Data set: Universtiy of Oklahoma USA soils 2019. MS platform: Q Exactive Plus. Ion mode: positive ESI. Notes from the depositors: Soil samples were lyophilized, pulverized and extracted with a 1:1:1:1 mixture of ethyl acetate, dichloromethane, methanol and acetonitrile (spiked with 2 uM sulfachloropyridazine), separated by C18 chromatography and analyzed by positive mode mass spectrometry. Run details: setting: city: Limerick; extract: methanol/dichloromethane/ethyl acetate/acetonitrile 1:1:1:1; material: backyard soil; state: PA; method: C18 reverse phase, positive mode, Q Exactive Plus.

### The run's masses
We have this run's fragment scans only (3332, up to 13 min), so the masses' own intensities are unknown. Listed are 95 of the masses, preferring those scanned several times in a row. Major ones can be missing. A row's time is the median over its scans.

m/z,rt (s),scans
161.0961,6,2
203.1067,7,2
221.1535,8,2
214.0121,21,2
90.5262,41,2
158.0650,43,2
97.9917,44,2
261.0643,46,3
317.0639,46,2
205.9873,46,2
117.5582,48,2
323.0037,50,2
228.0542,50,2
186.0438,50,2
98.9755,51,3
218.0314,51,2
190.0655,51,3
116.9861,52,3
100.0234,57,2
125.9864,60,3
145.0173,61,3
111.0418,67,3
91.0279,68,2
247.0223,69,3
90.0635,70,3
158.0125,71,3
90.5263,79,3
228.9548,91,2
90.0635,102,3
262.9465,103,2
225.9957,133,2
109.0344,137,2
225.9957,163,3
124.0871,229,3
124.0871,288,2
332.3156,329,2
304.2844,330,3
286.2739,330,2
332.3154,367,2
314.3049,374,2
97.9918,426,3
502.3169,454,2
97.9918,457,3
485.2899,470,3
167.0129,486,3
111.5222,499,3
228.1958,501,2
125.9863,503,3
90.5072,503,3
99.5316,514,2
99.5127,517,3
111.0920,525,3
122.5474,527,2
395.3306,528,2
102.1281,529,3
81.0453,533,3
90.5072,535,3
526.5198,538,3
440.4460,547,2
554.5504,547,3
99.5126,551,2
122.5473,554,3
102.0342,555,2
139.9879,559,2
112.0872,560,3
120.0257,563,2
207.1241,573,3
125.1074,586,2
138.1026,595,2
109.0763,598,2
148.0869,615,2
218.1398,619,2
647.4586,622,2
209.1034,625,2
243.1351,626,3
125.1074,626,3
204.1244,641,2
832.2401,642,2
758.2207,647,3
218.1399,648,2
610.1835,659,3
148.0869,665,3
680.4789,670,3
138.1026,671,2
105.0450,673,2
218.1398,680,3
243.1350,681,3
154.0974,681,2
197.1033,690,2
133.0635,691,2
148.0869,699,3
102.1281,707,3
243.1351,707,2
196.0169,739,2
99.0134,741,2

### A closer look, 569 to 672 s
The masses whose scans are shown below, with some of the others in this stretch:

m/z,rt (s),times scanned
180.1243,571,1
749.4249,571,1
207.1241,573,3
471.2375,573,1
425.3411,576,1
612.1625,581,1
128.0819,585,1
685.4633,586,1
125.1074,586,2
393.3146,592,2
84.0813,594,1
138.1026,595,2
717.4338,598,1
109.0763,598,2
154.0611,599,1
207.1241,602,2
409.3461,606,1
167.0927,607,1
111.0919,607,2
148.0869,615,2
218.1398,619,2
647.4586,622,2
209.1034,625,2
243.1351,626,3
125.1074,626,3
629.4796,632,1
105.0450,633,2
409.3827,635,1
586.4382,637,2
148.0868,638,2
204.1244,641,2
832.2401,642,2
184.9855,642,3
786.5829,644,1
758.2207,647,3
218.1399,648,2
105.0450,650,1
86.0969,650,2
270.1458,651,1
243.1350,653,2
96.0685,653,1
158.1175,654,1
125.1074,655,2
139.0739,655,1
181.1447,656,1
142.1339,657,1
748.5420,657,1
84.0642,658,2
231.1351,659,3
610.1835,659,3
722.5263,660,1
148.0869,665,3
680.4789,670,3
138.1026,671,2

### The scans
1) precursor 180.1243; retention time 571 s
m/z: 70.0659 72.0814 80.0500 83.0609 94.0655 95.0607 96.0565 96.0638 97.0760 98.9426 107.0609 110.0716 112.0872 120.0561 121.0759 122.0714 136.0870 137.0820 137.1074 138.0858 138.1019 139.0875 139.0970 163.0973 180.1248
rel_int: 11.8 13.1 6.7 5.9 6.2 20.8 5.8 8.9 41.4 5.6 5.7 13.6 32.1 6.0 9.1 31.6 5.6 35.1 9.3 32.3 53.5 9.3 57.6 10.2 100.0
Mass differences fit NH3 to 163.0973. Ion formula C8H14N5+; adduct and structure open.

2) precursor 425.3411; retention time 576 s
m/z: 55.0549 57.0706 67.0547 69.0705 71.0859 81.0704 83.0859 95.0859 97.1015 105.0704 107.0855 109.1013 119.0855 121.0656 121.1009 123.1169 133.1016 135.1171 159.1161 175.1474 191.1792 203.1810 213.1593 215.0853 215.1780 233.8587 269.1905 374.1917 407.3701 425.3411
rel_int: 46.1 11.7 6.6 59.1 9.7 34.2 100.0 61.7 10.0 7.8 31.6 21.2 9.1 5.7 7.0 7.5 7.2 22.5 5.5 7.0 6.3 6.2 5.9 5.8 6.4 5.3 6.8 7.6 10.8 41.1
Peaks explained: 95.0859 C7H11+, 83.0859 C6H11+. [M+H]+ of C29H44O2, probably stigmasta-4,22-diene-3,6-dione, CCC(C=CC(C)C1CCC2C3CC(=O)C4=CC(=O)CCC4(C)C3CCC12C)C(C)C. Likely class: Steroids and steroid derivatives.
Structure candidates for C29H44O2 [M+H]+, most likely first: stigmasta-4,22-diene-3,6-dione, CCC(C=CC(C)C1CCC2C3CC(=O)C4=CC(=O)CCC4(C)C3CCC12C)C(C)C: 74%; other: 26%

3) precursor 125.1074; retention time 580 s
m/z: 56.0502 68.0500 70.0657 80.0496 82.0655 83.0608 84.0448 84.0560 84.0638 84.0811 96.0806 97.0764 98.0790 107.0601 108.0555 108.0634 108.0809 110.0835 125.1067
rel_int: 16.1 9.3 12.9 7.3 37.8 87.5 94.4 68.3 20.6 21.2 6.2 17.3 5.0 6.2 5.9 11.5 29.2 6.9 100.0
Mass differences fit NH3 to 108.0809, C2H4 to 97.0764, C3H6 to 83.0608. Ion formula C7H13N2+; adduct and structure open.

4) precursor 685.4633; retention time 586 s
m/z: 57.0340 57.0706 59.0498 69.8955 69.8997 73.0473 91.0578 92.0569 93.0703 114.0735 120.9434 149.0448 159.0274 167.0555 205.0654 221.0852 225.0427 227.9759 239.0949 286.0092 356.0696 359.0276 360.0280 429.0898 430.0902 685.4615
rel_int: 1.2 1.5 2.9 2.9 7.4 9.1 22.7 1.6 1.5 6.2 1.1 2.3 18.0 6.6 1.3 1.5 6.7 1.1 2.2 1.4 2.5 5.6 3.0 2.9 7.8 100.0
Small ions: 149.0448 C5H9O5+, 93.0703 C7H9+, 59.0498 C3H7O+, 57.0706 C4H9+, 57.0340 C3H5O+. Formula: undetermined. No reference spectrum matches.

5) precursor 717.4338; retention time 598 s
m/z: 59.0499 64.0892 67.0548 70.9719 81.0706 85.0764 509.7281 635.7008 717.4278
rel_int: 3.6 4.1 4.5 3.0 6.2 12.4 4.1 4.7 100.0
Small ions: 85.0764 C4H9N2+, 81.0706 C6H9+, 67.0548 C5H7+. Formula: undetermined. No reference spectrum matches.

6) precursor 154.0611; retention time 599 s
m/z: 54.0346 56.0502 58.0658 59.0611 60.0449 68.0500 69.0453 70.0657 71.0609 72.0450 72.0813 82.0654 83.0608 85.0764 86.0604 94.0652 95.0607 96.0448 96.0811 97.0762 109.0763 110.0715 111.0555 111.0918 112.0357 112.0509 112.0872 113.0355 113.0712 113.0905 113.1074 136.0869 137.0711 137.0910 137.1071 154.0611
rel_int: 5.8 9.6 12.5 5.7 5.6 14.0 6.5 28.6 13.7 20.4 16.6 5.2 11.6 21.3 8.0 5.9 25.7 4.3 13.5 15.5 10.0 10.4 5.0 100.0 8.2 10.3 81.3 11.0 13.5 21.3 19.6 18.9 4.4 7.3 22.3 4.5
Mass differences fit C2H2O to 112.0509, CO2 to 110.0715. Best ion formula, uncertain: C6H8N3O2+. Some main peaks are unassigned, so the spectrum may be mixed.

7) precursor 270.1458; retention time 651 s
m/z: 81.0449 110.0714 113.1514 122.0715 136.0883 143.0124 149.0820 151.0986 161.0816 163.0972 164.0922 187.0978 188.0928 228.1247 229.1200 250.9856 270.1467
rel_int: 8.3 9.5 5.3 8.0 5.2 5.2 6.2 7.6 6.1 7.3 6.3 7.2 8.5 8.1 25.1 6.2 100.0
Small ions: 164.0922 C6H14NO4+, 149.0820 C7H9N4+, 122.0715 C6H8N3+, 110.0714 C5H8N3+, 81.0449 C4H5N2+. Formula: undetermined. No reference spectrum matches.

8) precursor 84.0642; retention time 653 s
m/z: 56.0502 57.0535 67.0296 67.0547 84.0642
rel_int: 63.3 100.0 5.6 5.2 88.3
Mass differences fit HCN to 57.0535. Formula: undetermined. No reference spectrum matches.

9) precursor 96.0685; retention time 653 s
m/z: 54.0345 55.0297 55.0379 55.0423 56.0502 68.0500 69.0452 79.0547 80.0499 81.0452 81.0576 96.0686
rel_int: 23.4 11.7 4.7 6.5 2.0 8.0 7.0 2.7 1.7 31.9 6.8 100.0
Small ions: 81.0452 C4H5N2+, 69.0452 C3H5N2+, 68.0500 C4H6N+, 55.0297 C2H3N2+, 54.0345 C3H4N+. Formula: undetermined. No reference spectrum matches.

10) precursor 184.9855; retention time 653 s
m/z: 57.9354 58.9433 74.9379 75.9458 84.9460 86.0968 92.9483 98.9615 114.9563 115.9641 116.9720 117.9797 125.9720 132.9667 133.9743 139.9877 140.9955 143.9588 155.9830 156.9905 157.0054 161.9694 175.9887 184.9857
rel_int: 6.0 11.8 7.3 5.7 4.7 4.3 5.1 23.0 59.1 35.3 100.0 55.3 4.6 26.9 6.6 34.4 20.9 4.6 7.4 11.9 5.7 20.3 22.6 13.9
Likely inorganic or metal-containing ion.

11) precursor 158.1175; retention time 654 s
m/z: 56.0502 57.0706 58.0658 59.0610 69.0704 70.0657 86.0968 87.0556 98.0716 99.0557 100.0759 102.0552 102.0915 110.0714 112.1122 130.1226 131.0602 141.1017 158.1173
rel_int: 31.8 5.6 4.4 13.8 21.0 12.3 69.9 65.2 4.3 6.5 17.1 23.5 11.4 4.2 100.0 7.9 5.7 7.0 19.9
Mass differences fit CH2O2 to 112.1122, C4H8 to 102.0552. C8H16NO2+; most likely C8H15NO2 as [M+H]+. No structure assigned.
Structure candidates for C8H15NO2 [M+H]+, most likely first: 2-(ethenylamino)-4-methylpentanoic acid, C=CNC(CC(C)C)C(=O)O: 13%; 2-methyl-4-(2-methylpropyl)-1,3-oxazolidin-5-one, CC(C)CC1NC(C)OC1=O: 4%; other: 83%

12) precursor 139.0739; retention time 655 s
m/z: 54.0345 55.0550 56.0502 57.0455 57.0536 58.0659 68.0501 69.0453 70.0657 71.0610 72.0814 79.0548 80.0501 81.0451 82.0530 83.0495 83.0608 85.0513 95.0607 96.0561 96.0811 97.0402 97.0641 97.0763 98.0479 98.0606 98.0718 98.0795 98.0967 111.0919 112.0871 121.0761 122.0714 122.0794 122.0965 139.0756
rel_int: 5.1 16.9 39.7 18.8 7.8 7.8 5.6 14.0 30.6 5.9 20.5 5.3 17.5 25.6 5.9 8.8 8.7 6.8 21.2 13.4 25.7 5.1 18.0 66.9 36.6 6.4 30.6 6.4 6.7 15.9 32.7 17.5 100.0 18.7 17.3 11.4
Mass differences fit C2H2O to 97.0641. Small ions: 122.0714 C6H8N3+, 98.0718 C4H8N3+, 97.0763 C5H9N2+, 81.0451 C4H5N2+, 70.0657 C4H8N+. Formula: undetermined. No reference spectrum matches.

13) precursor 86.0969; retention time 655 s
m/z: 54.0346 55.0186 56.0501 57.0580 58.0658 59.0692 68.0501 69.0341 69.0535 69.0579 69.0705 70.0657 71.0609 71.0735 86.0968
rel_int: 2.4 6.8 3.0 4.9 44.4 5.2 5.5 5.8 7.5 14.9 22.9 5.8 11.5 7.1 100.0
Mass differences fit NH3 to 69.0705, C2H4 to 58.0658. C5H12N+; most likely C5H11N as [M+H]+. No structure assigned. Likely class: Organonitrogen compounds.
Structure candidates for C5H11N [M+H]+, most likely first: pentan-3-imine, CCC(=N)CC: 6%; pentan-2-imine, CCCC(C)=N: 4%; other: 90%

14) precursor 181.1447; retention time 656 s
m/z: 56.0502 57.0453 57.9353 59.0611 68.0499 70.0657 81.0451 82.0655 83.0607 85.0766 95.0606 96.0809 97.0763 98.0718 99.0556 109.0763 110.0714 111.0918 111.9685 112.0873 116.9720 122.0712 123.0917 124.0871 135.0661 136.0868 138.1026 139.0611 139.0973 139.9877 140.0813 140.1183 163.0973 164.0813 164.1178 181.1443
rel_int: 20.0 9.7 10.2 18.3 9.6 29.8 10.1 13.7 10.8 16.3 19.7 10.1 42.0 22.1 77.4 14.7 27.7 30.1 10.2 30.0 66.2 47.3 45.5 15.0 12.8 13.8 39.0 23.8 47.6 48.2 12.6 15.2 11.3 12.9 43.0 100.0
Mass differences fit NH3 to 164.1178, C3H6 to 139.0973, C2H7N to 136.0868, C3H9N to 122.0712. Assigned product ions: 139.0973 C6H11N4+, 122.0712 C6H8N3+. Best ion formula, uncertain: C9H17N4+.

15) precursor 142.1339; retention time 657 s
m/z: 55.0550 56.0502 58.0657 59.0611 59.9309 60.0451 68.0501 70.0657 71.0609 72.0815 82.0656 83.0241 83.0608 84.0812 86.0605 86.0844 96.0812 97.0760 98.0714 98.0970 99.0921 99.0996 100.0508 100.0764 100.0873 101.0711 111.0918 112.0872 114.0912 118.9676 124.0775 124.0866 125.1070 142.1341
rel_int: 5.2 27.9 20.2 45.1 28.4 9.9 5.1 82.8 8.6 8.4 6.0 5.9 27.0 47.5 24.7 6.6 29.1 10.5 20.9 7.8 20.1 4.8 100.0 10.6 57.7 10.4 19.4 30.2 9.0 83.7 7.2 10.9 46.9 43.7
Mass differences fit NH3 to 125.1070, CH5N to 111.0918, C3H6 to 100.0873, C3H9N to 83.0608. Ion formula C7H16N3+; adduct and structure open.

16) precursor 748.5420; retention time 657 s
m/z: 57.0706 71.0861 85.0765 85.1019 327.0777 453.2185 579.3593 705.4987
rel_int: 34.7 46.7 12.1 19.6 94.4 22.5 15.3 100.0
Small ions: 85.1019 C6H13+, 85.0765 C4H9N2+, 71.0861 C5H11+. Formula: undetermined. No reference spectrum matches.

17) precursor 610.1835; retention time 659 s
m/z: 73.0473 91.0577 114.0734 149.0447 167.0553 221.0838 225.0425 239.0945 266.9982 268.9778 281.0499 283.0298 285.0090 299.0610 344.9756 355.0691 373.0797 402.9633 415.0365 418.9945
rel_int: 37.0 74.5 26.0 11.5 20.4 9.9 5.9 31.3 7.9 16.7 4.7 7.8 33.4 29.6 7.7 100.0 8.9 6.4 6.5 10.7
Likely siloxane background ion.

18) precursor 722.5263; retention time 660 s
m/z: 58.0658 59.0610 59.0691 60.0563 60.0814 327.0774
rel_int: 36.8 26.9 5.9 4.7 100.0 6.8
Small ions: 60.0814 C3H10N+, 59.0610 C2H7N2+, 58.0658 C3H8N+. Candidate ion formulas, none certain: C47H68N3O3+ 0.59. The first would be C47H67N3O3 as [M+H]+. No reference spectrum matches.

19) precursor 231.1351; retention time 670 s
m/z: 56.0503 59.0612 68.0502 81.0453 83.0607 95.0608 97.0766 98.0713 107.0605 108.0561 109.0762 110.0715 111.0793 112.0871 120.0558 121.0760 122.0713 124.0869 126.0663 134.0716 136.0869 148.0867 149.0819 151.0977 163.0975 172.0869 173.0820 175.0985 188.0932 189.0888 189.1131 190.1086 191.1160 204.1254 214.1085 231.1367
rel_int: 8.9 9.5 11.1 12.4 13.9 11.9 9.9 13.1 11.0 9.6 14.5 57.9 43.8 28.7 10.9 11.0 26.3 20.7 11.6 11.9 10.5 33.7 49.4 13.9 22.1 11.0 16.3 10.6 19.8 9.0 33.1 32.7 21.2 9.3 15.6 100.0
Mass differences fit NH3 to 214.1085, HCN to 204.1254, C3H6 to 189.0888. Best ion formula, uncertain: C11H15N6+. This ion alone may not settle the call.

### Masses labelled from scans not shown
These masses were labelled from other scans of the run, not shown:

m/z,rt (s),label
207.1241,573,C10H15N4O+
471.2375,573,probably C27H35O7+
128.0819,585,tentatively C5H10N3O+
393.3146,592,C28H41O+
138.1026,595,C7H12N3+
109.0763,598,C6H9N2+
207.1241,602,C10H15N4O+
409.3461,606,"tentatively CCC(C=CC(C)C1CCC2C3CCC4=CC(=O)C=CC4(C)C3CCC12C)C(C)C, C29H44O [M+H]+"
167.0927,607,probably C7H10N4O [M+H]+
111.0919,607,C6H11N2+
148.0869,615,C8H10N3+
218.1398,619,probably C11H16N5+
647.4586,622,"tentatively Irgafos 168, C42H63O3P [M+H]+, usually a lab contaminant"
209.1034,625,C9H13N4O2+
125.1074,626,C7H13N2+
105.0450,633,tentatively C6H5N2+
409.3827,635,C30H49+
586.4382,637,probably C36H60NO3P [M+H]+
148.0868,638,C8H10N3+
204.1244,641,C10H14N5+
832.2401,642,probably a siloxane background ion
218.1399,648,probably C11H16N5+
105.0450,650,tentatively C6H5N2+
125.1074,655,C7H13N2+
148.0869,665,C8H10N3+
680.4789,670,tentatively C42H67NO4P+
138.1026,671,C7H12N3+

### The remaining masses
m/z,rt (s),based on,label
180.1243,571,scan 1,C8H14N5+
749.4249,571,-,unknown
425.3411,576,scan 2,"likely stigmasta-4,22-diene-3,6-dione, C29H44O2 [M+H]+"
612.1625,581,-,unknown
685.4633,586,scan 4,unknown
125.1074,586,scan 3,C7H13N2+
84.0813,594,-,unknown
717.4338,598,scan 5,unknown
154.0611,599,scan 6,tentatively C6H8N3O2+ (the spectrum may be mixed)
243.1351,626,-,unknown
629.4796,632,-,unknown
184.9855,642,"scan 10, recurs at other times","probably an inorganic or metal-containing ion (perhaps background, or a peak's tail)"
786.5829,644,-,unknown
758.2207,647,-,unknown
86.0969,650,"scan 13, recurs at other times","probably C5H11N [M+H]+ (perhaps background, or a peak's tail)"
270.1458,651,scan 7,unknown
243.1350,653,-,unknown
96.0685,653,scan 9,unknown
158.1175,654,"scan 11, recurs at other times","probably C8H15NO2 [M+H]+ (perhaps background, or a peak's tail)"
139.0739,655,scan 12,unknown
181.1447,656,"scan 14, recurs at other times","tentatively C9H17N4+ (perhaps background, or a peak's tail)"
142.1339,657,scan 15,C7H16N3+
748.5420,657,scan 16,unknown
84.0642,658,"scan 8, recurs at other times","unknown (perhaps background, or a peak's tail)"
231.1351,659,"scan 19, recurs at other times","tentatively C11H15N6+ (perhaps background, or a peak's tail)"
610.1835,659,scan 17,probably a siloxane background ion
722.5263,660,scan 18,unknown